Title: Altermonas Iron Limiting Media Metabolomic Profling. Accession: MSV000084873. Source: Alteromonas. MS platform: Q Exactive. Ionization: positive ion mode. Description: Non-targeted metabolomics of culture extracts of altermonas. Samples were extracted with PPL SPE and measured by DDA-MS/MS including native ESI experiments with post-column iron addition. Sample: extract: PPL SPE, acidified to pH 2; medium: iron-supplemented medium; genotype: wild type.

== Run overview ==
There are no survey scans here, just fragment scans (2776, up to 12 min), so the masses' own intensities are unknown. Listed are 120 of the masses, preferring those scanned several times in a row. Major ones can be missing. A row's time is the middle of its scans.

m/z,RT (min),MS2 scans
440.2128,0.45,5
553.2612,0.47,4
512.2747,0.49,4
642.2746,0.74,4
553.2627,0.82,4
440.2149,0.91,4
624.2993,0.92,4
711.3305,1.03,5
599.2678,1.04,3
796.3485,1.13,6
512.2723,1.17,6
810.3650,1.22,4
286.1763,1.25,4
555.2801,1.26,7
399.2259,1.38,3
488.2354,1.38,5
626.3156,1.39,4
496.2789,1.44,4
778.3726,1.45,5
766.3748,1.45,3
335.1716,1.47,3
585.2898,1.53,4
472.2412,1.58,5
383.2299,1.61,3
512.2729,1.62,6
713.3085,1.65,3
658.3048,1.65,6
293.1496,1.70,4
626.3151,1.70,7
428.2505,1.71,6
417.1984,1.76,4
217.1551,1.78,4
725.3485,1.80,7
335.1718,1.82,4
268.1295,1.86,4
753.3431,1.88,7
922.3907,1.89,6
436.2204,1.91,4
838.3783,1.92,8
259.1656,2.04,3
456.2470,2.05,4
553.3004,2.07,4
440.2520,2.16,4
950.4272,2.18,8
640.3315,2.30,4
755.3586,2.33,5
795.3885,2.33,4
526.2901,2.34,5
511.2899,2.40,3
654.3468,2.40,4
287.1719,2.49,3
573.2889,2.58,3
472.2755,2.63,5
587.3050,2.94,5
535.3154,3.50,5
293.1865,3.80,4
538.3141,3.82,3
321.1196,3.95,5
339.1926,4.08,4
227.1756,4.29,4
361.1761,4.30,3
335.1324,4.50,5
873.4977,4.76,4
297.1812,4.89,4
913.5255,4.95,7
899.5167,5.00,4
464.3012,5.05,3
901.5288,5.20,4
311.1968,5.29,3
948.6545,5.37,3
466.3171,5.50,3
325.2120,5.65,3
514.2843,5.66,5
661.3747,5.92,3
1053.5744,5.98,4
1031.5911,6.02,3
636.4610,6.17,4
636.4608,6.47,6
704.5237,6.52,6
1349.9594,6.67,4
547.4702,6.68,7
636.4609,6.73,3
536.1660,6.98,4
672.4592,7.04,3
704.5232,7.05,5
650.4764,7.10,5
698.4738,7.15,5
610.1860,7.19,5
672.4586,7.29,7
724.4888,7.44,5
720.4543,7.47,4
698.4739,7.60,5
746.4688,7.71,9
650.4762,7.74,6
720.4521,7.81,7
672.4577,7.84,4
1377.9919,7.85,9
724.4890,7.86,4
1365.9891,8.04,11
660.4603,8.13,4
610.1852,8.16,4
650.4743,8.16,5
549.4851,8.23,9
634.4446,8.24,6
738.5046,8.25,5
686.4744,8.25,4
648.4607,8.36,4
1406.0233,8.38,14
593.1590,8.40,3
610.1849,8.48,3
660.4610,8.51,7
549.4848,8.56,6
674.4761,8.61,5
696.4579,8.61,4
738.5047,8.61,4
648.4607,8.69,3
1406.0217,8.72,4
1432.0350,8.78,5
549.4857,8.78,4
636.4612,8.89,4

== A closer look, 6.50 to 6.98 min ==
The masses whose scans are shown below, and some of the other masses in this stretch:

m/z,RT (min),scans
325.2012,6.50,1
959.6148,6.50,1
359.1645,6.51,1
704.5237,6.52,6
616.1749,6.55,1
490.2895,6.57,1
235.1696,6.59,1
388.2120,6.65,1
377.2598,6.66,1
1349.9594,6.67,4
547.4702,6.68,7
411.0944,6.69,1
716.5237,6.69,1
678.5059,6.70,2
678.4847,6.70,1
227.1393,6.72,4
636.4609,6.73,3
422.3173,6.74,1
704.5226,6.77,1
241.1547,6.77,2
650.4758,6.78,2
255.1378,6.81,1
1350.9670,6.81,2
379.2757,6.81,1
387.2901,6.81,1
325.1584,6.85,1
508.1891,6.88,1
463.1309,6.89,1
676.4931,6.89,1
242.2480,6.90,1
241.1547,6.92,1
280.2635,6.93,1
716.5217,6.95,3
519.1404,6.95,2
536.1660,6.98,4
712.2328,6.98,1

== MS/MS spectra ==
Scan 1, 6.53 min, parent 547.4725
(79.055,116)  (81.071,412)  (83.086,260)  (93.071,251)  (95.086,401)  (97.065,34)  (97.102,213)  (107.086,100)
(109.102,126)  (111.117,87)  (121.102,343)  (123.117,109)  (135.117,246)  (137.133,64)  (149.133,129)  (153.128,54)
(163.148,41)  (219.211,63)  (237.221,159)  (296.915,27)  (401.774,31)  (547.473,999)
Ion formula C35H63O4+; adduct and structure open. Estimated probability 0.99. Class: Glycerolipids.
Peaks:
  79.055 C6H7+
  81.071 C6H9+
  83.086 C6H11+
  93.071 C7H9+
  95.086 C7H11+
  97.065 C6H9O+
  97.102 C7H13+
  107.086 C8H11+
  109.102 C8H13+
  111.117 C8H15+
  121.102 C9H13+
  123.117 C9H15+
  135.117 C10H15+
  137.133 C10H17+
  149.133 C11H17+
  153.128 C10H17O+
  163.148 C12H19+
  219.211 C16H27+
  237.221 C16H29O+
  547.473 precursor

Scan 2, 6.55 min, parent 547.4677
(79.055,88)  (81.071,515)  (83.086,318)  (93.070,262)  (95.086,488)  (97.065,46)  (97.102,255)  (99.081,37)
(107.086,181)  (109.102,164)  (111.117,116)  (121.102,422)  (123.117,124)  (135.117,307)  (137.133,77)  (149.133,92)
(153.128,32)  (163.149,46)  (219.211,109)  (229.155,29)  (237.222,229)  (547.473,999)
By mass alone: 163.149 C12H19+, 153.128 C10H17O+, 149.133 C11H17+, 137.133 C10H17+, 135.117 C10H15+, 123.117 C9H15+, 121.102 C9H13+, 111.117 C8H15+, 109.102 C8H13+, 107.086 C8H11+, 99.081 C6H11O+, 97.102 C7H13+, 97.065 C6H9O+, 95.086 C7H11+, 93.070 C7H9+, 83.086 C6H11+, 81.071 C6H9+, 79.055 C6H7+. Candidate ion formulas, none certain: C30H63N2O6+, score 0.19.

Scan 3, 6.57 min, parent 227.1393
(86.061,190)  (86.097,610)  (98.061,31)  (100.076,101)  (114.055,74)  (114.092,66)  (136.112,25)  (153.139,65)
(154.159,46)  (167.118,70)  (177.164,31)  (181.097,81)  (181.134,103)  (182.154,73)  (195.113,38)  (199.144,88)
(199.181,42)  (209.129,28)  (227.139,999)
C11H19N2O3+; most likely C11H18N2O3 as [M+H]+. No structure assigned. Estimated probability 0.83. Class: Carboxylic acids and derivatives.
Peaks:
  86.061 C4H8NO+
  86.097 C5H12N+
  98.061 C5H8NO+
  100.076 C5H10NO+
  114.055 C5H8NO2+
  114.092 C6H12NO+
  136.112 C9H14N+ (loss of C2H5NO3)
  153.139 C9H17N2+ (loss of C2H2O3)
  167.118 C9H15N2O+ (loss of C2H4O2)
  181.097 C9H13N2O2+ (loss of C2H6O)
  181.134 C10H17N2O+ (loss of CH2O2)
  195.113 C10H15N2O2+ (loss of CH4O)
  199.144 C10H19N2O2+ (loss of CO)
  209.129 C11H17N2O2+ (loss of H2O)
  227.139 precursor
Chance of each structure for C11H18N2O3 [M+H]+:
  0.15 cyclo(L-Leu-L-4-Hyp), CC(C)CC1NC(=O)C2CC(O)CN2C1=O
  0.11 CC(C)CC1NC(=O)C2C(O)CCN2C1=O
  0.06 CCC(C)C1NC(=O)C2CC(O)CN2C1=O
  0.04 CCC(C)C1NC(=O)C2C(O)CCN2C1=O
  0.03 CC(C)CC1N=C(O)C2CCC(O)N2C1=O
  0.61 not listed

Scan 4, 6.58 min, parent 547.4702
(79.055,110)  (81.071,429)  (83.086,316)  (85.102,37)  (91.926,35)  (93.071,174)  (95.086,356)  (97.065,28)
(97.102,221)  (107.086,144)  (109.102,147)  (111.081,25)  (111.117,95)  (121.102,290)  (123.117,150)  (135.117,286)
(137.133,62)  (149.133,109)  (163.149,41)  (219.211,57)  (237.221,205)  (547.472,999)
Tentative composition C35H63O4+.
Peaks:
  79.055 C6H7+
  81.071 C6H9+
  83.086 C6H11+
  85.102 C6H13+
  93.071 C7H9+
  95.086 C7H11+
  97.065 C6H9O+
  97.102 C7H13+
  107.086 C8H11+
  109.102 C8H13+
  111.081 C7H11O+
  111.117 C8H15+
  121.102 C9H13+
  123.117 C9H15+
  135.117 C10H15+
  137.133 C10H17+
  149.133 C11H17+
  163.149 C12H19+
  219.211 C16H27+
  237.221 C16H29O+
  547.472 precursor

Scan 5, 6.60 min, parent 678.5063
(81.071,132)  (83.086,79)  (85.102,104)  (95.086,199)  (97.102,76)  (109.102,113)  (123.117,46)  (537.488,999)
Level 3: PE 31:0 | C36H72NO8P | [M+H]+.
Peaks:
  81.071 C6H9+
  83.086 C6H11+
  85.102 C6H13+
  95.086 C7H11+
  97.102 C7H13+
  109.102 C8H13+
  123.117 C9H15+
  537.488 C34H65O4+

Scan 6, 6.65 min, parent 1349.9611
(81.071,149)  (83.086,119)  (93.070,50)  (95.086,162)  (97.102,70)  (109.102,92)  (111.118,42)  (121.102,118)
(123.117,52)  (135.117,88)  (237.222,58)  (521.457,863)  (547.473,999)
Ion formula C70H140N2NaO16P2+; adduct and structure open. This ion alone may not settle the call. Some main peaks are unassigned, so the spectrum may be mixed.

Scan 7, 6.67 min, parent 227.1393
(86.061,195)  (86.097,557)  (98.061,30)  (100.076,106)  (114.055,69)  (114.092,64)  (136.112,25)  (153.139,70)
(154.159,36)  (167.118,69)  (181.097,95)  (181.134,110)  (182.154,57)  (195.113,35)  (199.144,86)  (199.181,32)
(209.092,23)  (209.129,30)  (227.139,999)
C11H19N2O3+; most likely C11H18N2O3 as [M+H]+. No structure assigned. Estimated probability 0.84. Class: Carboxylic acids and derivatives.
Peaks:
  86.061 C4H8NO+
  86.097 C5H12N+
  98.061 C5H8NO+
  100.076 C5H10NO+
  114.055 C5H8NO2+
  114.092 C6H12NO+
  136.112 C9H14N+ (loss of C2H5NO3)
  153.139 C9H17N2+ (loss of C2H2O3)
  167.118 C9H15N2O+ (loss of C2H4O2)
  181.097 C9H13N2O2+ (loss of C2H6O)
  181.134 C10H17N2O+ (loss of CH2O2)
  195.113 C10H15N2O2+ (loss of CH4O)
  199.144 C10H19N2O2+ (loss of CO)
  209.129 C11H17N2O2+ (loss of H2O)
  227.139 precursor
Chance of each structure for C11H18N2O3 [M+H]+:
  0.15 cyclo(L-Leu-L-4-Hyp), CC(C)CC1NC(=O)C2CC(O)CN2C1=O
  0.11 CC(C)CC1NC(=O)C2C(O)CCN2C1=O
  0.06 CCC(C)C1NC(=O)C2CC(O)CN2C1=O
  0.04 CCC(C)C1NC(=O)C2C(O)CCN2C1=O
  0.03 CC(C)CC1N=C(O)C2CCC(O)N2C1=O
  0.61 not listed

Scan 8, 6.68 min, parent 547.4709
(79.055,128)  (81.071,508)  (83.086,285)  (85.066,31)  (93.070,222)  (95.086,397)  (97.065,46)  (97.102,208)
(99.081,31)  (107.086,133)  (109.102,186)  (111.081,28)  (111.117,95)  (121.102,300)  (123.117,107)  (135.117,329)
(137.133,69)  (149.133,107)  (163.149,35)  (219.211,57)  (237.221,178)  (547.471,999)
Tentative composition C35H63O4+.
Peaks:
  79.055 C6H7+
  81.071 C6H9+
  83.086 C6H11+
  85.066 C5H9O+
  93.070 C7H9+
  95.086 C7H11+
  97.065 C6H9O+
  97.102 C7H13+
  99.081 C6H11O+
  107.086 C8H11+
  109.102 C8H13+
  111.081 C7H11O+
  111.117 C8H15+
  121.102 C9H13+
  123.117 C9H15+
  135.117 C10H15+
  137.133 C10H17+
  149.133 C11H17+
  163.149 C12H19+
  219.211 C16H27+
  237.221 C16H29O+
  547.471 precursor

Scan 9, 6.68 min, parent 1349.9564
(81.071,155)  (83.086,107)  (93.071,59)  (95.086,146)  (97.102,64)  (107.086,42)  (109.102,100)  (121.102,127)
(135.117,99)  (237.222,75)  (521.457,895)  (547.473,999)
Ion formula C70H140N2NaO16P2+; adduct and structure open. This ion alone may not settle the call. Some main peaks are unassigned, so the spectrum may be mixed.

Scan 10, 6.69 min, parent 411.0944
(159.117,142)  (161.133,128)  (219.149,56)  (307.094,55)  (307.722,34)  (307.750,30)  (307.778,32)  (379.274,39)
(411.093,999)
By mass alone: 161.133 C12H17+, 159.117 C12H15+. Candidate ion formulas, none certain: C20H19N4O2S2+, score 0.10.

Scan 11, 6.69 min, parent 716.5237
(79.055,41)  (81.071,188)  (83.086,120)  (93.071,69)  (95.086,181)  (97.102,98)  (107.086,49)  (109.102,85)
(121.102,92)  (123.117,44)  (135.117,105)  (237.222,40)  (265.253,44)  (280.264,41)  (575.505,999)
PE 34:2, C39H74NO8P, [M+H]+; phosphatidylethanolamine by its class-specific fragments.
Peaks:
  79.055 C6H7+
  81.071 C6H9+
  83.086 C6H11+
  93.071 C7H9+
  95.086 C7H11+
  97.102 C7H13+
  107.086 C8H11+
  109.102 C8H13+
  121.102 C9H13+
  123.117 C9H15+
  135.117 C10H15+
  237.222 C16H29O+
  265.253 C18H33O+
  280.264 C18H34NO+
  575.505 C37H67O4+

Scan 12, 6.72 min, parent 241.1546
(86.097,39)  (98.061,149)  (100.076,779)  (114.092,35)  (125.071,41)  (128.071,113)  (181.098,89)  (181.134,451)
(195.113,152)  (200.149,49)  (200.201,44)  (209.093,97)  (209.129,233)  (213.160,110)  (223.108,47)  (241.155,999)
C12H21N2O3+; most likely C12H20N2O3 as [M+H]+. No structure assigned. Estimated probability 0.86. Class: Carboxylic acids and derivatives.
Peaks:
  86.097 C5H12N+
  98.061 C5H8NO+
  100.076 C5H10NO+
  114.092 C6H12NO+
  125.071 C6H9N2O+
  128.071 C6H10NO2+
  181.098 C9H13N2O2+ (loss of C3H8O)
  181.134 C10H17N2O+ (loss of C2H4O2)
  195.113 C10H15N2O2+ (loss of C2H6O)
  209.129 C11H17N2O2+ (loss of CH4O)
  213.160 C11H21N2O2+ (loss of CO)
  241.155 precursor
Chance of each structure for C12H20N2O3 [M+H]+:
  0.21 Gallaecimonamide B, COC12CCCN1C(=O)C(CC(C)C)NC2=O
  0.13 Methylcordysinin A, COC1CCC2C(=O)NC(CC(C)C)C(=O)N12
  0.66 not listed

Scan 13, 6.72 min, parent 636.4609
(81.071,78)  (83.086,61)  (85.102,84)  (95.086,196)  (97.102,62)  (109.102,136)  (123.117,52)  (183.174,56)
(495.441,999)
phosphatidylethanolamine; PE 28:0; C33H66NO8P; [M+H]+.
Peaks:
  81.071 C6H9+
  83.086 C6H11+
  85.102 C6H13+
  95.086 C7H11+
  97.102 C7H13+
  109.102 C8H13+
  123.117 C9H15+
  183.174 C12H23O+
  495.441 C31H59O4+

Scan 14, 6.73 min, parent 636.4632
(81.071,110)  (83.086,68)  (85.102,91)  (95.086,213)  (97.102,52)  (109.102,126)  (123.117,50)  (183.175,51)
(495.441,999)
phosphatidylethanolamine; PE 28:0; C33H66NO8P; [M+H]+.
Peaks:
  81.071 C6H9+
  83.086 C6H11+
  85.102 C6H13+
  95.086 C7H11+
  97.102 C7H13+
  109.102 C8H13+
  123.117 C9H15+
  183.175 C12H23O+
  495.441 C31H59O4+

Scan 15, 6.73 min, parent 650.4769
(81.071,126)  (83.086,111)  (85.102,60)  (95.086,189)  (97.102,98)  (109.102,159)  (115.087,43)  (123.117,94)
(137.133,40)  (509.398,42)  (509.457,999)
Level 3: PE 29:0 | C34H68NO8P | [M+H]+. Sum composition; the individual chains are not resolved.
Peaks:
  81.071 C6H9+
  83.086 C6H11+
  85.102 C6H13+
  95.086 C7H11+
  97.102 C7H13+
  109.102 C8H13+
  123.117 C9H15+
  137.133 C10H17+
  509.398 C27H58O6P+
  509.457 C32H61O4+

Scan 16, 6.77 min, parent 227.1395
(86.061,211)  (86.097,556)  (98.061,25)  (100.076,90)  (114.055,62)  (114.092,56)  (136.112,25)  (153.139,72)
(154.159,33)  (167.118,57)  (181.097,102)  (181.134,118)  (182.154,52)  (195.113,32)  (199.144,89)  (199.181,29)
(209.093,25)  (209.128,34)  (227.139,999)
C11H19N2O3+; most likely C11H18N2O3 as [M+H]+. No structure assigned. Estimated probability 0.84. Class: Carboxylic acids and derivatives.
Peaks:
  86.061 C4H8NO+
  86.097 C5H12N+
  98.061 C5H8NO+
  100.076 C5H10NO+
  114.055 C5H8NO2+
  114.092 C6H12NO+
  136.112 C9H14N+ (loss of C2H5NO3)
  153.139 C9H17N2+ (loss of C2H2O3)
  167.118 C9H15N2O+ (loss of C2H4O2)
  181.097 C9H13N2O2+ (loss of C2H6O)
  181.134 C10H17N2O+ (loss of CH2O2)
  195.113 C10H15N2O2+ (loss of CH4O)
  199.144 C10H19N2O2+ (loss of CO)
  209.128 C11H17N2O2+ (loss of H2O)
  227.139 precursor
Chance of each structure for C11H18N2O3 [M+H]+:
  0.15 cyclo(L-Leu-L-4-Hyp), CC(C)CC1NC(=O)C2CC(O)CN2C1=O
  0.11 CC(C)CC1NC(=O)C2C(O)CCN2C1=O
  0.06 CCC(C)C1NC(=O)C2CC(O)CN2C1=O
  0.04 CCC(C)C1NC(=O)C2C(O)CCN2C1=O
  0.03 CC(C)CC1N=C(O)C2CCC(O)N2C1=O
  0.61 not listed

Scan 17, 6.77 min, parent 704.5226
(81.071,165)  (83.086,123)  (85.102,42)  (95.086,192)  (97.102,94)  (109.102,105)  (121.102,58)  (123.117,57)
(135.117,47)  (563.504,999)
Fragments are those of a phosphatidylethanolamine. Mass fits PE 33:1, C38H74NO8P, as [M+H]+.
Peaks:
  81.071 C6H9+
  83.086 C6H11+
  85.102 C6H13+
  95.086 C7H11+
  97.102 C7H13+
  109.102 C8H13+
  121.102 C9H13+
  123.117 C9H15+
  135.117 C10H15+
  563.504 C36H67O4+

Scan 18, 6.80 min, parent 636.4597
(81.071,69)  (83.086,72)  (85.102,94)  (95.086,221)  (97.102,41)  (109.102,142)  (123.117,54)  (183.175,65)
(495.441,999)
Level 3: PE 28:0 | C33H66NO8P | [M+H]+.
Peaks:
  81.071 C6H9+
  83.086 C6H11+
  85.102 C6H13+
  95.086 C7H11+
  97.102 C7H13+
  109.102 C8H13+
  123.117 C9H15+
  183.175 C12H23O+
  495.441 C31H59O4+

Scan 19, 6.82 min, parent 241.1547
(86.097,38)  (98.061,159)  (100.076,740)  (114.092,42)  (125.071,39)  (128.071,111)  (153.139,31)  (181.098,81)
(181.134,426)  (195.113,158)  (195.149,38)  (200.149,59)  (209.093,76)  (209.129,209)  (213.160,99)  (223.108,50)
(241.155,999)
C12H21N2O3+; most likely C12H20N2O3 as [M+H]+. No structure assigned. Estimated probability 0.86. Class: Carboxylic acids and derivatives.
Peaks:
  86.097 C5H12N+
  98.061 C5H8NO+
  100.076 C5H10NO+
  114.092 C6H12NO+
  125.071 C6H9N2O+
  128.071 C6H10NO2+
  153.139 C9H17N2+ (loss of C3H4O3)
  181.098 C9H13N2O2+ (loss of C3H8O)
  181.134 C10H17N2O+ (loss of C2H4O2)
  195.113 C10H15N2O2+ (loss of C2H6O)
  195.149 C11H19N2O+ (loss of CH2O2)
  209.129 C11H17N2O2+ (loss of CH4O)
  213.160 C11H21N2O2+ (loss of CO)
  241.155 precursor
Chance of each structure for C12H20N2O3 [M+H]+:
  0.21 Gallaecimonamide B, COC12CCCN1C(=O)C(CC(C)C)NC2=O
  0.13 Methylcordysinin A, COC1CCC2C(=O)NC(CC(C)C)C(=O)N12
  0.66 not listed

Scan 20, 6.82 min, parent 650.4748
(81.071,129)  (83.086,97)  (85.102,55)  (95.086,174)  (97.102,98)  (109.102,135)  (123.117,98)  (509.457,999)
phosphatidylethanolamine; PE 29:0; C34H68NO8P; [M+H]+.
Peaks:
  81.071 C6H9+
  83.086 C6H11+
  85.102 C6H13+
  95.086 C7H11+
  97.102 C7H13+
  109.102 C8H13+
  123.117 C9H15+
  509.457 C32H61O4+

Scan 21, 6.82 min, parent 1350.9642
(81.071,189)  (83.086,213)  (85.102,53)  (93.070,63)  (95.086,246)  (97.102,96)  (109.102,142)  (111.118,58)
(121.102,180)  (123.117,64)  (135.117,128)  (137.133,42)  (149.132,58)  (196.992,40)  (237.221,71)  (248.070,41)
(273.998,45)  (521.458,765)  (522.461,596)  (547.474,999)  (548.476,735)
By mass alone: 149.132 C11H17+, 135.117 C10H15+, 123.117 C9H15+, 121.102 C9H13+, 111.118 C8H15+, 109.102 C8H13+, 97.102 C7H13+, 95.086 C7H11+, 93.070 C7H9+, 85.102 C6H13+, 83.086 C6H11+, 81.071 C6H9+.

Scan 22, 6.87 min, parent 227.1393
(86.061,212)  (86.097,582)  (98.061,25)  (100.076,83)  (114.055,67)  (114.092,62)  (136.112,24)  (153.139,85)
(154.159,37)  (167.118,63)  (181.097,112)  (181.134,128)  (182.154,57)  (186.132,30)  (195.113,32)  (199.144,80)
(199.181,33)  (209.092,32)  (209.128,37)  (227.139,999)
C11H19N2O3+; most likely C11H18N2O3 as [M+H]+. No structure assigned. Estimated probability 0.84. Class: Carboxylic acids and derivatives.
Peaks:
  86.061 C4H8NO+
  86.097 C5H12N+
  98.061 C5H8NO+
  100.076 C5H10NO+
  114.055 C5H8NO2+
  114.092 C6H12NO+
  136.112 C9H14N+ (loss of C2H5NO3)
  153.139 C9H17N2+ (loss of C2H2O3)
  167.118 C9H15N2O+ (loss of C2H4O2)
  181.097 C9H13N2O2+ (loss of C2H6O)
  181.134 C10H17N2O+ (loss of CH2O2)
  195.113 C10H15N2O2+ (loss of CH4O)
  199.144 C10H19N2O2+ (loss of CO)
  209.128 C11H17N2O2+ (loss of H2O)
  227.139 precursor
Chance of each structure for C11H18N2O3 [M+H]+:
  0.15 cyclo(L-Leu-L-4-Hyp), CC(C)CC1NC(=O)C2CC(O)CN2C1=O
  0.11 CC(C)CC1NC(=O)C2C(O)CCN2C1=O
  0.06 CCC(C)C1NC(=O)C2CC(O)CN2C1=O
  0.04 CCC(C)C1NC(=O)C2C(O)CCN2C1=O
  0.03 CC(C)CC1N=C(O)C2CCC(O)N2C1=O
  0.61 not listed

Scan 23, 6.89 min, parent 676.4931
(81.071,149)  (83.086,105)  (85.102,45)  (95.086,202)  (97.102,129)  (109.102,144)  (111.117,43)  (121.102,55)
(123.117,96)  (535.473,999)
[M+H]+ of PE 31:1, C36H70NO8P (rule-based lipid annotation).
Peaks:
  81.071 C6H9+
  83.086 C6H11+
  85.102 C6H13+
  95.086 C7H11+
  97.102 C7H13+
  109.102 C8H13+
  111.117 C8H15+
  121.102 C9H13+
  123.117 C9H15+
  535.473 C34H63O4+

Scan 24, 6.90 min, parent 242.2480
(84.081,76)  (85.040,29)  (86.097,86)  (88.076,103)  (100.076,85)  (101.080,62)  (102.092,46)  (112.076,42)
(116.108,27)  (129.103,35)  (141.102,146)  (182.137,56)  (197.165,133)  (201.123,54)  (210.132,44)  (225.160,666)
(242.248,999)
By mass alone: 102.092 C5H12NO+, 100.076 C5H10NO+, 88.076 C4H10NO+, 86.097 C5H12N+, 84.081 C5H10N+.

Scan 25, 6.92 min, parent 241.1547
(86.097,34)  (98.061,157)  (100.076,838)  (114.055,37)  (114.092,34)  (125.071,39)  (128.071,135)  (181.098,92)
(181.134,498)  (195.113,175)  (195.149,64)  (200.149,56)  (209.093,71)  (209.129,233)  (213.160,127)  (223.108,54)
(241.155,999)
C12H21N2O3+; most likely C12H20N2O3 as [M+H]+. No structure assigned. Estimated probability 0.86. Class: Carboxylic acids and derivatives.
Peaks:
  86.097 C5H12N+
  98.061 C5H8NO+
  100.076 C5H10NO+
  114.055 C5H8NO2+
  114.092 C6H12NO+
  125.071 C6H9N2O+
  128.071 C6H10NO2+
  181.098 C9H13N2O2+ (loss of C3H8O)
  181.134 C10H17N2O+ (loss of C2H4O2)
  195.113 C10H15N2O2+ (loss of C2H6O)
  195.149 C11H19N2O+ (loss of CH2O2)
  209.129 C11H17N2O2+ (loss of CH4O)
  213.160 C11H21N2O2+ (loss of CO)
  241.155 precursor
Chance of each structure for C12H20N2O3 [M+H]+:
  0.21 Gallaecimonamide B, COC12CCCN1C(=O)C(CC(C)C)NC2=O
  0.13 Methylcordysinin A, COC1CCC2C(=O)NC(CC(C)C)C(=O)N12
  0.66 not listed

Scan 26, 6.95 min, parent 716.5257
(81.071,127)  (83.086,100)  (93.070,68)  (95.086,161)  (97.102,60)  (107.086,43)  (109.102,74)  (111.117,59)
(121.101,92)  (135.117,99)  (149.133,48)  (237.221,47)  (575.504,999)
PE 34:2, C39H74NO8P, [M+H]+; phosphatidylethanolamine by its class-specific fragments. Sum composition; the individual chains are not resolved.
Peaks:
  81.071 C6H9+
  83.086 C6H11+
  93.070 C7H9+
  95.086 C7H11+
  97.102 C7H13+
  107.086 C8H11+
  109.102 C8H13+
  111.117 C8H15+
  121.101 C9H13+
  135.117 C10H15+
  149.133 C11H17+
  237.221 C16H29O+
  575.504 C37H67O4+

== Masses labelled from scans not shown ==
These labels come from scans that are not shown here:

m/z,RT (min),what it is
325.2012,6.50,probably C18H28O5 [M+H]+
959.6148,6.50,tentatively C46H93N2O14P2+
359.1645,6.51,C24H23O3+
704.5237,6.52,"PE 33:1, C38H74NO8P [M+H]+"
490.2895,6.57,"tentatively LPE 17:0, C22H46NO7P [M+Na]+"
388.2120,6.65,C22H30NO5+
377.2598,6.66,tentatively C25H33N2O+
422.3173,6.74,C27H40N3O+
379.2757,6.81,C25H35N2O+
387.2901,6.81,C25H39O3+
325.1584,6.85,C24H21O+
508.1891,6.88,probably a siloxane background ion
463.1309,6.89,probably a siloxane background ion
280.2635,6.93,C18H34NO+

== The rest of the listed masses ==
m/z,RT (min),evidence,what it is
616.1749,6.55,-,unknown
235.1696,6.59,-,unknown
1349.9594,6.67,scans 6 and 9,probably C70H140N2NaO16P2+ (the spectrum may be mixed)
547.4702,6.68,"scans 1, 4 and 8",C35H63O4+
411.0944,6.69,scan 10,unknown
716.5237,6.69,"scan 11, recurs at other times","PE 34:2, C39H74NO8P [M+H]+ (perhaps background, or a peak's tail)"
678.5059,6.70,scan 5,"PE 31:0, C36H72NO8P [M+H]+"
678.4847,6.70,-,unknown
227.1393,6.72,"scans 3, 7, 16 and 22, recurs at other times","probably C11H18N2O3 [M+H]+ (perhaps background, or a peak's tail)"
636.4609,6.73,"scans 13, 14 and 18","PE 28:0, C33H66NO8P [M+H]+"
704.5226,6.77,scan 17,"PE 33:1, C38H74NO8P [M+H]+"
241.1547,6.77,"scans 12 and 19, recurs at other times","probably C12H20N2O3 [M+H]+ (perhaps background, or a peak's tail)"
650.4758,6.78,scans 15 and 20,"PE 29:0, C34H68NO8P [M+H]+"
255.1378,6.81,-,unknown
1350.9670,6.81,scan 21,unknown
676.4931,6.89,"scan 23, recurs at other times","PE 31:1, C36H70NO8P [M+H]+ (perhaps background, or a peak's tail)"
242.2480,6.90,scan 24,unknown
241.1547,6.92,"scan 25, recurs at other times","probably C12H20N2O3 [M+H]+ (perhaps background, or a peak's tail)"
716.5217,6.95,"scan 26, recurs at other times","PE 34:2, C39H74NO8P [M+H]+ (perhaps background, or a peak's tail)"
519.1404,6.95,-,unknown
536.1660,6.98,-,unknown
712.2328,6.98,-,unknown